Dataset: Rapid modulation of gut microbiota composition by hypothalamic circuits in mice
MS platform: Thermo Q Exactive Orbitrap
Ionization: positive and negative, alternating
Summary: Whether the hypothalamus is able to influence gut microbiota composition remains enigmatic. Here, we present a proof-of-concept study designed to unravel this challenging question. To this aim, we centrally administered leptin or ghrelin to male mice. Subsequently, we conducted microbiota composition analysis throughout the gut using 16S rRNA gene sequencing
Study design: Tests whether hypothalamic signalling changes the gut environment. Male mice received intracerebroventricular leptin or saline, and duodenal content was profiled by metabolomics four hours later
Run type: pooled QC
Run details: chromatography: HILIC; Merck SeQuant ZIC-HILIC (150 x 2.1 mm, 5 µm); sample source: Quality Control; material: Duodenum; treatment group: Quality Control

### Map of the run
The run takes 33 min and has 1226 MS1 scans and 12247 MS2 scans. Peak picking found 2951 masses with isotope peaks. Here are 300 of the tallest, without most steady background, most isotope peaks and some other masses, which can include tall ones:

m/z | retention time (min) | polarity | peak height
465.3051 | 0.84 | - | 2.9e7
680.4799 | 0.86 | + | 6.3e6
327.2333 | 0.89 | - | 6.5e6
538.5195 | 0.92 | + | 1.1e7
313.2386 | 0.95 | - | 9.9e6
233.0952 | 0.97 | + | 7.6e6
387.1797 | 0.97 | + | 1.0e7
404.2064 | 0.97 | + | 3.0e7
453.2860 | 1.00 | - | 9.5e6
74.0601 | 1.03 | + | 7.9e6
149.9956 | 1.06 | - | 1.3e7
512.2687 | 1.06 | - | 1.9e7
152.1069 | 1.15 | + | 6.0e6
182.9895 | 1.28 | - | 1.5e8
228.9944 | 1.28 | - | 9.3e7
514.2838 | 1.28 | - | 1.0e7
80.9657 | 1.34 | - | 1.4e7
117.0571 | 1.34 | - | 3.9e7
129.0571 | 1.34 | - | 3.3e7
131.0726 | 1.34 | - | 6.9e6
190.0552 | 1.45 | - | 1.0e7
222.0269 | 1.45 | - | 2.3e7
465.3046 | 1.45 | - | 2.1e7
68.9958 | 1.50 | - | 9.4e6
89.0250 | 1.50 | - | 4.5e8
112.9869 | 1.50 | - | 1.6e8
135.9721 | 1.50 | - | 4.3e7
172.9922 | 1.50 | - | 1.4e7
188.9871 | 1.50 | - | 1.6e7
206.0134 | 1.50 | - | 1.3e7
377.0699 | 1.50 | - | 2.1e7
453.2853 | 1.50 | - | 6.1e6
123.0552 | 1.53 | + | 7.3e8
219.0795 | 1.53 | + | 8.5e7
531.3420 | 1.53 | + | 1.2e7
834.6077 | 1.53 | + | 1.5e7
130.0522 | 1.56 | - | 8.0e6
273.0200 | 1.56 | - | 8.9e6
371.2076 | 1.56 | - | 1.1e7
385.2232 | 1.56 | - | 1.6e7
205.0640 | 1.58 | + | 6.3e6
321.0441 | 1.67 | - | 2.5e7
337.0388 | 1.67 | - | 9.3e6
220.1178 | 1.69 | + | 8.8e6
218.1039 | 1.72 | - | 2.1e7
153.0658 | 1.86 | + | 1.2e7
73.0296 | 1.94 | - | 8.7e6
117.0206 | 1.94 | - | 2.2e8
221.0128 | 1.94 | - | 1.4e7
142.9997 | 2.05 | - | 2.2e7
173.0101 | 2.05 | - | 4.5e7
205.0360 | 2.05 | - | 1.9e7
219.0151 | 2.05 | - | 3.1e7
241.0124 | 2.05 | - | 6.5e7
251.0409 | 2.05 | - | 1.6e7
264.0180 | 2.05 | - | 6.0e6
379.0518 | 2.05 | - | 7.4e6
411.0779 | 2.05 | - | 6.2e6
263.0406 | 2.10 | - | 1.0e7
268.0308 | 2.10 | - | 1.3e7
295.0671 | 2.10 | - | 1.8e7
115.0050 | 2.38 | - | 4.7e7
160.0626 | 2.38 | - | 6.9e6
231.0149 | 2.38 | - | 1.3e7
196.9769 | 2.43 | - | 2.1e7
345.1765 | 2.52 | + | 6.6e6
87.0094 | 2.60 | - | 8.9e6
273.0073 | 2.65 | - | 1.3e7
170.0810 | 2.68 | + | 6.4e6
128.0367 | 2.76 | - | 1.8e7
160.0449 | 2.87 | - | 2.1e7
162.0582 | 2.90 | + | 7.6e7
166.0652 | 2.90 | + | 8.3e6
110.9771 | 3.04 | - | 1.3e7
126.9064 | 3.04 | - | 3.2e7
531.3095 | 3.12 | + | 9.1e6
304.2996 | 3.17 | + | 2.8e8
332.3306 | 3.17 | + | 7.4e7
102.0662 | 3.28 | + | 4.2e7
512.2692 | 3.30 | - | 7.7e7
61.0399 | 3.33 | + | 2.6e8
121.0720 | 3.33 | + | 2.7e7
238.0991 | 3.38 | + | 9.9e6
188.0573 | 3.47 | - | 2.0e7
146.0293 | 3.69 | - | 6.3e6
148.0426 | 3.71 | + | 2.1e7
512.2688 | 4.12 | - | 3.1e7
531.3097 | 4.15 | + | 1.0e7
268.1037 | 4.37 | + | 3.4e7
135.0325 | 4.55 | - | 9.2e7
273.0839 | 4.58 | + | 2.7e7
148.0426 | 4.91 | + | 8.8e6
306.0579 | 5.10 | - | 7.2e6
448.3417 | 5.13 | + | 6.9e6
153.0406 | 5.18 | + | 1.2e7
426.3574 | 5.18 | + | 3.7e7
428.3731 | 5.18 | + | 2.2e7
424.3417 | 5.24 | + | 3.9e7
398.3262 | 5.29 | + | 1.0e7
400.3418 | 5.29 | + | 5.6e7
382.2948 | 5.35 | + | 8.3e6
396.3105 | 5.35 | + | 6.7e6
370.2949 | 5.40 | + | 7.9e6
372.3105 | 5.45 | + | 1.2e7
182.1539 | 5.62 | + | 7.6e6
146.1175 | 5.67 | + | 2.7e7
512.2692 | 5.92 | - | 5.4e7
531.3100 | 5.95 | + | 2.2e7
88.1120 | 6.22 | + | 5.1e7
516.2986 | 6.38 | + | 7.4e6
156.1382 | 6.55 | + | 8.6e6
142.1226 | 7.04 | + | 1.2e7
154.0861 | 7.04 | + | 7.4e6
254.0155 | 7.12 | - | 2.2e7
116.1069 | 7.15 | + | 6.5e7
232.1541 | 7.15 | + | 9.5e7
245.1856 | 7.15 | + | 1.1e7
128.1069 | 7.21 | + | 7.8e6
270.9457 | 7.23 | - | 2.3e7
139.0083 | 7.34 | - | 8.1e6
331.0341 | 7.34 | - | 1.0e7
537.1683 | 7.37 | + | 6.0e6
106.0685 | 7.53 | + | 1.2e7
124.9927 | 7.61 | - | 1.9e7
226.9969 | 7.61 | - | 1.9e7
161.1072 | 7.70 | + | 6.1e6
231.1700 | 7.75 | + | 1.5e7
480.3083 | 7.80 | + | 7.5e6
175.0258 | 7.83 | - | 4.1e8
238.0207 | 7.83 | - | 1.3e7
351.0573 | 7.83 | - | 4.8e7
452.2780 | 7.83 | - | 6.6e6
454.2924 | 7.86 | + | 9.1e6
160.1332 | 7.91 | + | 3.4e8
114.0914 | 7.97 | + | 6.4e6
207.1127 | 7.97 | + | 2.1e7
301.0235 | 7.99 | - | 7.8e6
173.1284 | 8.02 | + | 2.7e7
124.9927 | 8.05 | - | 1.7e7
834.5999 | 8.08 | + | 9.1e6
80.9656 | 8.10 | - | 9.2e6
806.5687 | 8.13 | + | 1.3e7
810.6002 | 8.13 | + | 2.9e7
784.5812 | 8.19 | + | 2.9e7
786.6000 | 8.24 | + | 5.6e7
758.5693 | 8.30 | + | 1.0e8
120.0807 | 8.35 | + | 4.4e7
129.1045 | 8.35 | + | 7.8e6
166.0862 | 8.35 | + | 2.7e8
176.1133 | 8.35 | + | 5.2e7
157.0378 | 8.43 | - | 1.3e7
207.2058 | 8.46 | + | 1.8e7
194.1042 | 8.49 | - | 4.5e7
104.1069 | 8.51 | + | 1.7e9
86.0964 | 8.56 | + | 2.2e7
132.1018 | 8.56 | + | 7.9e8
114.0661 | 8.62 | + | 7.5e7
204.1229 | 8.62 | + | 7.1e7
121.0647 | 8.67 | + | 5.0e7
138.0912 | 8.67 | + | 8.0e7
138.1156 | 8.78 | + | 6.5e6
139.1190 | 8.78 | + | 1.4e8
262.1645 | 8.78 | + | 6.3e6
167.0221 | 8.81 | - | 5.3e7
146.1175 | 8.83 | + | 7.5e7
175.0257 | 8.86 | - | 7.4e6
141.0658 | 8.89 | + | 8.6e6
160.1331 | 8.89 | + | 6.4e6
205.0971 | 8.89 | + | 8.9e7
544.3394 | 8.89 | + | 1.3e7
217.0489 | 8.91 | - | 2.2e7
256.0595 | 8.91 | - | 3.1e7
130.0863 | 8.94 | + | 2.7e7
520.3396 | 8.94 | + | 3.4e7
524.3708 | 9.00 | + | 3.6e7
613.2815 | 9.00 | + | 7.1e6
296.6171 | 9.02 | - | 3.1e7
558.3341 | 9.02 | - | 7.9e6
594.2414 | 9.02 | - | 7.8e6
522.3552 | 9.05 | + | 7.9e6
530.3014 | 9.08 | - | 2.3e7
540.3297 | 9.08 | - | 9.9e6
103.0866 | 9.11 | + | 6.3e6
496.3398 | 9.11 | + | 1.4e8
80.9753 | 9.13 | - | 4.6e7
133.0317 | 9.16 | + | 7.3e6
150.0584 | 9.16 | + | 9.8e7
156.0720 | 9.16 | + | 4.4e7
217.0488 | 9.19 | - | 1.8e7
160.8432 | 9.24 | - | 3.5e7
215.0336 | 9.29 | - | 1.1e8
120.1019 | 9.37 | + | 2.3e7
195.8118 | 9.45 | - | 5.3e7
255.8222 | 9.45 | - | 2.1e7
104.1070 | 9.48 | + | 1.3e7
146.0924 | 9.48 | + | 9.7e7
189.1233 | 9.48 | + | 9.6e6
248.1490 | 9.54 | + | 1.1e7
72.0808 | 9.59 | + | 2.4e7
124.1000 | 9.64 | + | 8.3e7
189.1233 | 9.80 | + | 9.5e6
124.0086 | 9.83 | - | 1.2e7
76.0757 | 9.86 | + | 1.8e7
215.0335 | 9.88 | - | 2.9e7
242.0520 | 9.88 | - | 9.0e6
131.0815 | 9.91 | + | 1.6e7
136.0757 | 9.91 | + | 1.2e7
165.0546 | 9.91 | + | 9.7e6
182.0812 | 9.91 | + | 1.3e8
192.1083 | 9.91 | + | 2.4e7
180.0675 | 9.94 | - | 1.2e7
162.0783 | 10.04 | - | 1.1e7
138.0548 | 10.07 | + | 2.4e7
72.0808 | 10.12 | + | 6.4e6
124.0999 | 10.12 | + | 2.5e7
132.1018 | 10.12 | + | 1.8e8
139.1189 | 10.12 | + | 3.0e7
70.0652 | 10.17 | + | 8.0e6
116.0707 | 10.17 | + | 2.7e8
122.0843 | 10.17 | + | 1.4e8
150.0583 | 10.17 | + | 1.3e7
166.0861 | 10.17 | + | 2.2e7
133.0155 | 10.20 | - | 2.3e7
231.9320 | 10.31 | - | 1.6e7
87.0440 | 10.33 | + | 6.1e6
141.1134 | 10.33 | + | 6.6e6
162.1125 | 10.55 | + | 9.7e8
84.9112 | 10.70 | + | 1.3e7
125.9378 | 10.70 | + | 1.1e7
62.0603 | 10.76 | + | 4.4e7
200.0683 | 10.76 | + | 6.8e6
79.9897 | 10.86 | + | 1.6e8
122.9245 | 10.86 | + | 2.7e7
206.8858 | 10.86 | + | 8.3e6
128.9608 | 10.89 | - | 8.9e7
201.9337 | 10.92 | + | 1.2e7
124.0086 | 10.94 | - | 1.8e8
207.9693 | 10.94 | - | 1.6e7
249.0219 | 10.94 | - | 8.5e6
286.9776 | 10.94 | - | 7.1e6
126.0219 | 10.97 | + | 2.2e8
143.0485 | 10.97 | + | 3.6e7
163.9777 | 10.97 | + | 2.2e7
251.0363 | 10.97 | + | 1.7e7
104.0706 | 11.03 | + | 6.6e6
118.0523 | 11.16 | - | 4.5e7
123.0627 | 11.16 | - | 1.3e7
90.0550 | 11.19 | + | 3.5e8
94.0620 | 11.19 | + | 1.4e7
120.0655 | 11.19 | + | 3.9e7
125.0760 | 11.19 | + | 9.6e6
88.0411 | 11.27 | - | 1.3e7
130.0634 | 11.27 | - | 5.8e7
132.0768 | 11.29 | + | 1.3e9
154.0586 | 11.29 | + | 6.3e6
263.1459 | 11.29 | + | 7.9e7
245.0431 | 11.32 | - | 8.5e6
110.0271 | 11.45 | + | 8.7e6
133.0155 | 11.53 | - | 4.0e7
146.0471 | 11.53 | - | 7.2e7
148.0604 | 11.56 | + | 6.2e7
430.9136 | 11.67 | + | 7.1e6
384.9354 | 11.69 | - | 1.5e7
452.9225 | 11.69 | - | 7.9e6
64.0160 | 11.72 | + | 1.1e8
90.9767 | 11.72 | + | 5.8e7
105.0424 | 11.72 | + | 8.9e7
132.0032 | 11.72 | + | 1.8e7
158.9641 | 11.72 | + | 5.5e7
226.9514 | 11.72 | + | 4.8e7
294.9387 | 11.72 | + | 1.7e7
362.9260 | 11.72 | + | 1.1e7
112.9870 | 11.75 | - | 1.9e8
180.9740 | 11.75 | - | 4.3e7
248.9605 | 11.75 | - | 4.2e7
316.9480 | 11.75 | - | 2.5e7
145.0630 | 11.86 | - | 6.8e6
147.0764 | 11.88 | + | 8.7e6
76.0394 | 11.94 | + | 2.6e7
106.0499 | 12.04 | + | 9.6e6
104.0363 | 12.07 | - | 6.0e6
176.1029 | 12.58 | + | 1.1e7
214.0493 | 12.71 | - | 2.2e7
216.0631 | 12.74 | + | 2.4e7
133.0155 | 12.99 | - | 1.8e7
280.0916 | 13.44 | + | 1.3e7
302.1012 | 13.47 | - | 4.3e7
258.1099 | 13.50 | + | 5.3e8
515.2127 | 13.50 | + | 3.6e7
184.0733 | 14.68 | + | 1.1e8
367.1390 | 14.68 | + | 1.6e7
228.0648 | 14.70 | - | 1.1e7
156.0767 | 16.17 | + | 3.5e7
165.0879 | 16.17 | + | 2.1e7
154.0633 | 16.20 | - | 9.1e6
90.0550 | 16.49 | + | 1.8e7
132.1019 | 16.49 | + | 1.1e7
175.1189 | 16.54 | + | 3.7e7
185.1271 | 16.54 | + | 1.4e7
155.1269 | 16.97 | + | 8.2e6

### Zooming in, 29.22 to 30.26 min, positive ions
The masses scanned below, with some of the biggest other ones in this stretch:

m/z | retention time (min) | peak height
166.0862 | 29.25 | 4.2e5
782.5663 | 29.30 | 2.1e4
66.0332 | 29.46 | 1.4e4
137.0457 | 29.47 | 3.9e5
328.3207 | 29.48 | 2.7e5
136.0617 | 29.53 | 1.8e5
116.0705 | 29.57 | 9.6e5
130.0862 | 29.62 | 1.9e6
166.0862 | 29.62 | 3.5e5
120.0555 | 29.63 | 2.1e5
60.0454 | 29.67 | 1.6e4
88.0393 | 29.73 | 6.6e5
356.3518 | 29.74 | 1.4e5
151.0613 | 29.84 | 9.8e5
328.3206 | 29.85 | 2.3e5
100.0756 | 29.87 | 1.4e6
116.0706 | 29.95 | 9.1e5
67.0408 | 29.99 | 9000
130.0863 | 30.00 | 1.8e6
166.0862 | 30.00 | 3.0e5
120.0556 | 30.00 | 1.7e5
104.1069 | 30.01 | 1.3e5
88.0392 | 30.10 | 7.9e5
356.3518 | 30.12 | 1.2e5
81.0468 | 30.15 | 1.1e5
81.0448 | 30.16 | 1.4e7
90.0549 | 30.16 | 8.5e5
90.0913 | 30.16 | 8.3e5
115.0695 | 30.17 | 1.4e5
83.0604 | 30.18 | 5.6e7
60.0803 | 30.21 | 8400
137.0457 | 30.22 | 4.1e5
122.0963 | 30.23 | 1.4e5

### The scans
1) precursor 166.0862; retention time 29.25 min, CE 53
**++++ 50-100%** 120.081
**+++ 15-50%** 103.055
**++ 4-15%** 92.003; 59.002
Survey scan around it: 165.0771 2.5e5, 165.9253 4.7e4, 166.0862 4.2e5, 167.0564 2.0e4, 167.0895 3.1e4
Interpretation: Ion C9H12NO2+, likely [M+H]+ of C9H11NO2; structure open.
Annotated peaks: 103.055 C8H7+ (loss of CH5NO2) | 120.081 C8H10N+ (loss of CH2O2)
Candidates for C9H11NO2 [M+H]+, with the chance of each: Phenylalanine, NC(Cc1ccccc1)C(=O)O (0.34) | Atrolactamide, CC(O)(C(N)=O)c1ccccc1 (0.04) | other (0.62)

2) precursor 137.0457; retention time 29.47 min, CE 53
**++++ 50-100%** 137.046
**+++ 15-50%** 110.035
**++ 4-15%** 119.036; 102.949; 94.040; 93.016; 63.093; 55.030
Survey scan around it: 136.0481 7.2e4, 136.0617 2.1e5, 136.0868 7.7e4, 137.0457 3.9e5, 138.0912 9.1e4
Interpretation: Ion C5H5N4O+, likely [M+H]+ of C5H4N4O; structure open. Likely class: Imidazopyrimidines.
Annotated peaks: 55.030 C2H3N2+ (loss of C3H2N2O) | 94.040 C4H4N3+ (loss of HNCO) | 110.035 C4H4N3O+ (loss of HCN) | 119.036 C5H3N4+ (loss of H2O) | 137.046 precursor
Candidates for C5H4N4O [M+H]+, with the chance of each: Hypoxanthine, Oc1ncnc2nc[nH]c12 (0.49) | Allopurinol, Oc1ncnc2n[nH]cc12 (0.14) | 1,8-dihydropurin-6-one, O=c1[nH]cnc2c1=NCN=2 (0.10) | other (0.27)

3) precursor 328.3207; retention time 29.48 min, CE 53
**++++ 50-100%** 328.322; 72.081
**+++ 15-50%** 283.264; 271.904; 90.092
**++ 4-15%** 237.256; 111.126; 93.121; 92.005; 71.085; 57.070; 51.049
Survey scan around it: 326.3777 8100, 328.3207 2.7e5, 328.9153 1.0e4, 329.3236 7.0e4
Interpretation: Ion C20H42NO2+, likely [M+H]+ of C20H41NO2; structure open. Likely class: Fatty Acyls.
Annotated peaks: 57.070 C4H9+ | 71.085 C5H11+ | 72.081 C4H10N+ | 90.092 C4H12NO+ | 283.264 C18H35O2+ (loss of C2H7N) | 328.322 precursor
Candidates for C20H41NO2 [M+H]+, with the chance of each: 2-(dimethylamino)ethyl hexadecanoate, CCCCCCCCCCCCCCCC(=O)OCCN(C)C (0.16) | 1-(dimethylamino)ethyl hexadecanoate, CCCCCCCCCCCCCCCC(=O)OC(C)N(C)C (0.09) | other (0.75)

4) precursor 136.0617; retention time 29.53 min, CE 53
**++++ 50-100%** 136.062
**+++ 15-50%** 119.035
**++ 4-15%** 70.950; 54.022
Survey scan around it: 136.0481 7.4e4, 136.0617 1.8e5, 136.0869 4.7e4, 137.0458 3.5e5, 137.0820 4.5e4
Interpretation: Composition C5H6N5+; not identified further.
Annotated peaks: 119.035 C5H3N4+ (loss of NH3) | 136.062 precursor

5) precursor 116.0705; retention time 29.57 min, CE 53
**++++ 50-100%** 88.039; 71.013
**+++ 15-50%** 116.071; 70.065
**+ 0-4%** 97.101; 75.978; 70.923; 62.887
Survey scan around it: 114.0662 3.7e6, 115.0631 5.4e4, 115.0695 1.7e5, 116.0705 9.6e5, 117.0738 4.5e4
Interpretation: Ion C5H10NO2+, likely [M+H]+ of C5H9NO2; structure open.
Annotated peaks: 70.065 C4H8N+ (loss of CH2O2) | 71.013 C3H3O2+ (loss of C2H7N) | 88.039 C3H6NO2+ (loss of C2H4) | 116.071 precursor

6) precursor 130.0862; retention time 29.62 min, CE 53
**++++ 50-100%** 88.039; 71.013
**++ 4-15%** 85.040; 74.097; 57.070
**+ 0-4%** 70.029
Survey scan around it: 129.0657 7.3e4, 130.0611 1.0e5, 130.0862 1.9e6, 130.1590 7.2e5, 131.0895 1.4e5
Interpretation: Ion C6H12NO2+, likely [M+H]+ of C6H11NO2; structure open.
Annotated peaks: 57.070 C4H9+ (loss of C2H3NO2) | 71.013 C3H3O2+ (loss of C3H9N) | 74.097 C4H12N+ (loss of C2O2) | 88.039 C3H6NO2+ (loss of C3H6)
Candidates for C6H11NO2 [M+H]+, with the chance of each: CC(C)NC(=O)C=CO (in silico) (0.09) | 3-propoxyprop-2-enamide, CCCOC=CC(N)=O (0.03) | 3-hydroxy-N-propylprop-2-enamide, CCCNC(=O)C=CO (0.03) | other (0.85)

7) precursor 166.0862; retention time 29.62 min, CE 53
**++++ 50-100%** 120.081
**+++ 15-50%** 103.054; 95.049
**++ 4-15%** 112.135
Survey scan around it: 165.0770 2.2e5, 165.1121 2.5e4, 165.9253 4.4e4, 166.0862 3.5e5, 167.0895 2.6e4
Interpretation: [M+H]+ of C9H11NO2: Phenylalanine, NC(Cc1ccccc1)C(=O)O. Likely class: Carboxylic acids and derivatives.
Annotated peaks: 95.049 C6H7O+ (loss of C3H5NO) | 103.054 C8H7+ (loss of CH5NO2) | 120.081 C8H10N+ phenylalanine immonium
Candidates for C9H11NO2 [M+H]+, with the chance of each: Phenylalanine, NC(Cc1ccccc1)C(=O)O (0.94) | other (0.06)

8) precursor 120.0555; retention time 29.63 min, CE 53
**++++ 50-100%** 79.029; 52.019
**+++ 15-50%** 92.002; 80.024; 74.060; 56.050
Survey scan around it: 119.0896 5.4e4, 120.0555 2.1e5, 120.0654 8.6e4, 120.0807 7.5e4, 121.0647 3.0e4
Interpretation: Composition C6H6N3+; not identified further.
Annotated peaks: 52.019 C3H2N+ (loss of C3H4N2) | 79.029 C4H3N2+ (loss of C2H3N) | 80.024 C3H2N3+ (loss of C3H4)

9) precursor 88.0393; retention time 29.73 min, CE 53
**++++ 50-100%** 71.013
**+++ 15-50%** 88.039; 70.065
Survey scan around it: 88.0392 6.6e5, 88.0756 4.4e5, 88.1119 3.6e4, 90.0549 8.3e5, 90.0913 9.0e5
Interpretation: Composition C3H6NO2+; not identified further.
Annotated peaks: 71.013 C3H3O2+ (loss of NH3) | 88.039 precursor

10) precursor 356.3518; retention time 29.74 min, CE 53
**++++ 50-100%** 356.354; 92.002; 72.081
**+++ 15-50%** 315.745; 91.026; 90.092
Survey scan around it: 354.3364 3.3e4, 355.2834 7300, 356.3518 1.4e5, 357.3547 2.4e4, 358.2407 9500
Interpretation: Composition C22H46NO2+; not identified further.
Annotated peaks: 72.081 C4H10N+ | 90.092 C4H12NO+ | 356.354 precursor
Candidates, with the chance of each: 2-(dimethylamino)ethyl octadecanoate, CCCCCCCCCCCCCCCCCC(=O)OCCN(C)C as [M+H]+ (0.11) | 4-aminobutyl octadecanoate, CCCCCCCCCCCCCCCCCC(=O)OCCCCN as [M+H]+ (0.04) | 2-hexadecyl-4,4-dimethylmorpholin-4-ium-2-ol, CCCCCCCCCCCCCCCCC1(O)C[N+](C)(C)CCO1 as [M]+ (0.03) | other (0.82)

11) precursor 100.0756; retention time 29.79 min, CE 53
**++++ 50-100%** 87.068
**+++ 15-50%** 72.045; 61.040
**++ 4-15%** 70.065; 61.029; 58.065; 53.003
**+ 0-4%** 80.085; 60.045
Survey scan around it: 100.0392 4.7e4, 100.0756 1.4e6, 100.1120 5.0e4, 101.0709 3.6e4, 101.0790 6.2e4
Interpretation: Composition C5H10NO+; not identified further.
Annotated peaks: 53.003 C3HO+ | 58.065 C3H8N+ (loss of C2H2O) | 70.065 C4H8N+ (loss of CH2O) | 72.045 C3H6NO+ (loss of C2H4)

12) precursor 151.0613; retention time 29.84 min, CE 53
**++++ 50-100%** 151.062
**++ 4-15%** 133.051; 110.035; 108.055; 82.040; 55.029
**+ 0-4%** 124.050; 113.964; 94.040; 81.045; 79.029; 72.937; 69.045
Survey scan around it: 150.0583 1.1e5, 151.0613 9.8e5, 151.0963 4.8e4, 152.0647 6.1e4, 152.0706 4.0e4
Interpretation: Composition C6H7N4O+; not identified further. Likely class: Imidazopyrimidines.
Annotated peaks: 55.029 C2H3N2+ (loss of C4H4N2O) | 69.045 C3H5N2+ (loss of C3H2N2O) | 79.029 C4H3N2+ (loss of C2H4N2O) | 81.045 C4H5N2+ (loss of C2H2N2O) | 82.040 C3H4N3+ (loss of C3H3NO) | 94.040 C4H4N3+ (loss of C2H3NO) | 108.055 C5H6N3+ (loss of HNCO) | 110.035 C4H4N3O+ (loss of C2H3N) | 124.050 C5H6N3O+ (loss of HCN) | 133.051 C6H5N4+ (loss of H2O) | 151.062 precursor

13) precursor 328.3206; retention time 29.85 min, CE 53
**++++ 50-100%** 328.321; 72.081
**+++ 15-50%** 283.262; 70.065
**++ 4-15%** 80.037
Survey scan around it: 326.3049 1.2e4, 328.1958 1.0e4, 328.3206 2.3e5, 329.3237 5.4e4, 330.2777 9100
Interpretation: Composition C20H42NO2+; not identified further.
Annotated peaks: 70.065 C4H8N+ | 72.081 C4H10N+ | 328.321 precursor

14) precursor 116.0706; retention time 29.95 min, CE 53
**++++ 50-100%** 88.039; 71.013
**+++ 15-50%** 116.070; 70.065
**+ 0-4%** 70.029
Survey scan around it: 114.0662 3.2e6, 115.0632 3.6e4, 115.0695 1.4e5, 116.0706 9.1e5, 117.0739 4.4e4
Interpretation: Ion C5H10NO2+, likely [M+H]+ of C5H9NO2; structure open.
Annotated peaks: 70.065 C4H8N+ (loss of CH2O2) | 71.013 C3H3O2+ (loss of C2H7N) | 88.039 C3H6NO2+ (loss of C2H4) | 116.070 precursor

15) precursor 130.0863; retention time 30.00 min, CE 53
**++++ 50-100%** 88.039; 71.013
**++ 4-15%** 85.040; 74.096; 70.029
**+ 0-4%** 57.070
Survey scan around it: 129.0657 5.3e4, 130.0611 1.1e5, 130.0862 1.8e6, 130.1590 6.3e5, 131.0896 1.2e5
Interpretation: Ion C6H12NO2+, likely [M+H]+ of C6H11NO2; structure open.
Annotated peaks: 70.029 C3H4NO+ (loss of C3H8O) | 71.013 C3H3O2+ (loss of C3H9N) | 74.096 C4H12N+ (loss of C2O2) | 88.039 C3H6NO2+ (loss of C3H6)
Candidates for C6H11NO2 [M+H]+, with the chance of each: CC(C)NC(=O)C=CO (in silico) (0.09) | 3-propoxyprop-2-enamide, CCCOC=CC(N)=O (0.03) | 3-hydroxy-N-propylprop-2-enamide, CCCNC(=O)C=CO (0.03) | other (0.85)

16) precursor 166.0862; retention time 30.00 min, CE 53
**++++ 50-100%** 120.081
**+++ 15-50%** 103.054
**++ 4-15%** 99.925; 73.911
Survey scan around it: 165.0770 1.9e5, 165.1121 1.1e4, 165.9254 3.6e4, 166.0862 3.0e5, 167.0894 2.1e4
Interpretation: Ion C9H12NO2+, likely [M+H]+ of C9H11NO2; structure open.
Annotated peaks: 103.054 C8H7+ (loss of CH5NO2) | 120.081 C8H10N+ (loss of CH2O2)
Candidates for C9H11NO2 [M+H]+, with the chance of each: Phenylalanine, NC(Cc1ccccc1)C(=O)O (0.34) | Atrolactamide, CC(O)(C(N)=O)c1ccccc1 (0.04) | other (0.62)

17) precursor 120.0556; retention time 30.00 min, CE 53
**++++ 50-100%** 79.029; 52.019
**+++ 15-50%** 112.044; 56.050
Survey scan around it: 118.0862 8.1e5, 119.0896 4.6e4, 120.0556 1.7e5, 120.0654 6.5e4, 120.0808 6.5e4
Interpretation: Composition C6H6N3+; not identified further.
Annotated peaks: 52.019 C3H2N+ (loss of C3H4N2) | 79.029 C4H3N2+ (loss of C2H3N)

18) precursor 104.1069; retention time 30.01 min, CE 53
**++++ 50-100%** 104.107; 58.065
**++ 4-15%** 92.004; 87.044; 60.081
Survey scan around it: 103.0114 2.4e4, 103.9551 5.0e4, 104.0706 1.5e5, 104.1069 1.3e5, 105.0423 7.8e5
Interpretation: Composition C5H14NO+; not identified further. Likely class: Organonitrogen compounds.
Annotated peaks: 58.065 C3H8N+ (loss of C2H6O) | 60.081 C3H10N+ (loss of C2H4O) | 104.107 precursor

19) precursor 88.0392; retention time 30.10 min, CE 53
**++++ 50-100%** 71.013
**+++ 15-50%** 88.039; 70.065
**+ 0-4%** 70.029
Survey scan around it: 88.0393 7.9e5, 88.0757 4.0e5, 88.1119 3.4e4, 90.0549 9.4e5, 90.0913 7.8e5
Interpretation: Composition C3H6NO2+; not identified further.
Annotated peaks: 71.013 C3H3O2+ (loss of NH3) | 88.039 precursor

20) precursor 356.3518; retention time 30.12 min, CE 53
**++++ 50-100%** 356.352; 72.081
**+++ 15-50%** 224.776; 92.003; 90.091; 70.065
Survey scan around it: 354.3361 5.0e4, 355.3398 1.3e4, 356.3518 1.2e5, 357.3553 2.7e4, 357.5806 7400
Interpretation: Composition C22H46NO2+; not identified further.
Annotated peaks: 70.065 C4H8N+ | 72.081 C4H10N+ | 90.091 C4H12NO+ | 356.352 precursor
Candidates, with the chance of each: dec-9-enyl dodecanoate, C=CCCCCCCCCOC(=O)CCCCCCCCCCC as [M+NH4]+ (0.12) | N,N-dimethyl-2-[(5-tridecyloxolan-2-yl)methoxy]ethanamine, CCCCCCCCCCCCCC1CCC(COCCN(C)C)O1 as [M+H]+ (0.08) | 2-(dimethylamino)ethyl octadecanoate, CCCCCCCCCCCCCCCCCC(=O)OCCN(C)C as [M+H]+ (0.03) | other (0.77)

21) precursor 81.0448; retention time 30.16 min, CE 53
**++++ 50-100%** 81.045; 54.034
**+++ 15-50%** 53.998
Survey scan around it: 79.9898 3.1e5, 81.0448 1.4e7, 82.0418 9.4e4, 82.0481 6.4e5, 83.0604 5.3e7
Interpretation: Ion C4H5N2+, likely [M+H]+ of C4H4N2; structure open.
Annotated peaks: 54.034 C3H4N+ (loss of HCN) | 81.045 precursor

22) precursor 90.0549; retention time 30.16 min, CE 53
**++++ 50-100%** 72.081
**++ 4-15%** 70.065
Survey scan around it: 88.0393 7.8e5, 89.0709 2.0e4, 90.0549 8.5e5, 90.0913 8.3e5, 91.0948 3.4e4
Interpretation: Composition C3H8NO2+; not identified further. Some main peaks are unassigned, so the spectrum may be mixed.

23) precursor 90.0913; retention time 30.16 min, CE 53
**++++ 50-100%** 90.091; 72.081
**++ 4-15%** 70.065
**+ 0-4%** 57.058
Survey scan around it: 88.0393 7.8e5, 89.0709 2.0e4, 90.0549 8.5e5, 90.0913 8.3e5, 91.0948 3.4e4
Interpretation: [M+H]+ of C4H11NO; a weak lead is Dimethylethanolamine, CN(C)CCO or something close to it. Likely class: Organonitrogen compounds. The spectrum may be mixed.
Annotated peaks: 72.081 C4H10N+ (loss of H2O) | 90.091 precursor
Candidates for C4H11NO [M+H]+, with the chance of each: Dimethylethanolamine, CN(C)CCO (0.45) | other (0.55)

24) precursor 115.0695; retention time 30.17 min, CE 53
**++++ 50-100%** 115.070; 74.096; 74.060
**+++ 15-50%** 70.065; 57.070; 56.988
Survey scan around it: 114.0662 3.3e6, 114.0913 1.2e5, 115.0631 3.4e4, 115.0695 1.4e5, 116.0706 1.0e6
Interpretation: Ion formula probably C4H8N3O+. What was isolated is the M+1 isotope of that ion.

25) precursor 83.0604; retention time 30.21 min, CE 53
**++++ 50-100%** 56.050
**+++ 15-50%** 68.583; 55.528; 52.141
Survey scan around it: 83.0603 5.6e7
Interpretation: Composition C4H7N2+; not identified further. This scan alone may not settle the call. Some main peaks are unassigned, so the spectrum may be mixed.

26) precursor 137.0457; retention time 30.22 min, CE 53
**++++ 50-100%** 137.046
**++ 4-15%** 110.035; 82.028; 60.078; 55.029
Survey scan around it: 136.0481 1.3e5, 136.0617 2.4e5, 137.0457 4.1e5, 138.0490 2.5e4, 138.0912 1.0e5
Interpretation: Tentatively Allopurinol, Oc1ncnc2n[nH]cc12 (C5H4N4O, [M+H]+). Likely class: Pyrazolopyrimidines.
Annotated peaks: 55.029 C2H3N2+ (loss of C3H2N2O) | 82.028 C4H4NO+ (loss of CHN3) | 110.035 C4H4N3O+ (loss of HCN) | 137.046 precursor
Candidates for C5H4N4O [M+H]+, with the chance of each: Allopurinol, Oc1ncnc2n[nH]cc12 (0.63) | 3H-pyrazolo[4,3-d]pyrimidin-7-ol, Oc1ncnc2c1N=NC2 (0.04) | 1H-triazolo[1,5-c]pyrimidin-5-one, O=c1cc2cn[nH]n2cn1 (0.03) | other (0.30)

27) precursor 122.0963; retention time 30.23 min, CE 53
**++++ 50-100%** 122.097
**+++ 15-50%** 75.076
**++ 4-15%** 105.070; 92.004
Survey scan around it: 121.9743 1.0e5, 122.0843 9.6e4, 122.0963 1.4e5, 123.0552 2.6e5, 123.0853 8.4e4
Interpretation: Composition C8H12N+; not identified further. The spectrum may be mixed.

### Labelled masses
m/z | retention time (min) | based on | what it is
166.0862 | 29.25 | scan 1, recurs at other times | probably C9H11NO2 [M+H]+ (perhaps background, or a peak's tail)
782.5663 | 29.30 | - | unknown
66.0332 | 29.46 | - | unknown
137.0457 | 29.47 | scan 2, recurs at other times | probably C5H4N4O [M+H]+ (perhaps background, or a peak's tail)
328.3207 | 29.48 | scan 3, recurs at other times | probably C20H41NO2 [M+H]+ (perhaps background, or a peak's tail)
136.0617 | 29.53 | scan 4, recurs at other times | C5H6N5+ (perhaps background, or a peak's tail)
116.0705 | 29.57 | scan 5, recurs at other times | probably C5H9NO2 [M+H]+ (perhaps background, or a peak's tail)
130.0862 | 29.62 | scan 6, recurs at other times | probably C6H11NO2 [M+H]+ (perhaps background, or a peak's tail)
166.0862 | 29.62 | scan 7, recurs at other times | Phenylalanine, C9H11NO2 [M+H]+ (perhaps background, or a peak's tail)
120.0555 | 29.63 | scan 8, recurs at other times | C6H6N3+ (perhaps background, or a peak's tail)
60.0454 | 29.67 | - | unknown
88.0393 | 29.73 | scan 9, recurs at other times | C3H6NO2+ (perhaps background, or a peak's tail)
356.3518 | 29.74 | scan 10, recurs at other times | C22H46NO2+ (perhaps background, or a peak's tail)
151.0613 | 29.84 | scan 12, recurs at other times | C6H7N4O+ (perhaps background, or a peak's tail)
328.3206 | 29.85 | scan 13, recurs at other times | C20H42NO2+ (perhaps background, or a peak's tail)
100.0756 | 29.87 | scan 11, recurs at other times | C5H10NO+ (perhaps background, or a peak's tail)
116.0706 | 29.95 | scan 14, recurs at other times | probably C5H9NO2 [M+H]+ (perhaps background, or a peak's tail)
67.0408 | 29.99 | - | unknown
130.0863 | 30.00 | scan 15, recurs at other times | probably C6H11NO2 [M+H]+ (perhaps background, or a peak's tail)
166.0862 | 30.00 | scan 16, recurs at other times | probably C9H11NO2 [M+H]+ (perhaps background, or a peak's tail)
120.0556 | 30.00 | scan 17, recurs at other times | C6H6N3+ (perhaps background, or a peak's tail)
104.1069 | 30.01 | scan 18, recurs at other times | C5H14NO+ (perhaps background, or a peak's tail)
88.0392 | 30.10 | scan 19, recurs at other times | C3H6NO2+ (perhaps background, or a peak's tail)
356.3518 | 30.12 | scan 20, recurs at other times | C22H46NO2+ (perhaps background, or a peak's tail)
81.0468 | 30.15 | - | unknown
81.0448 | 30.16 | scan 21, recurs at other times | probably C4H4N2 [M+H]+ (perhaps background, or a peak's tail)
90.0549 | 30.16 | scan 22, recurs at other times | probably C3H8NO2+ (the spectrum may be mixed) (perhaps background, or a peak's tail)
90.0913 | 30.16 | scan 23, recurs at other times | tentatively Dimethylethanolamine or an isomer, C4H11NO [M+H]+ (the spectrum may be mixed) (perhaps background, or a peak's tail)
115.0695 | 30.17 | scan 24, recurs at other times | perhaps an isotope peak of C4H8N3O+ (perhaps background, or a peak's tail)
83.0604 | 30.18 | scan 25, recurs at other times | probably C4H7N2+ (the spectrum may be mixed) (perhaps background, or a peak's tail)
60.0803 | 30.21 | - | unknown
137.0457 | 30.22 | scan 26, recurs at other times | tentatively Allopurinol, C5H4N4O [M+H]+ (perhaps background, or a peak's tail)
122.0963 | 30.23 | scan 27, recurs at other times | probably C8H12N+ (the spectrum may be mixed) (perhaps background, or a peak's tail)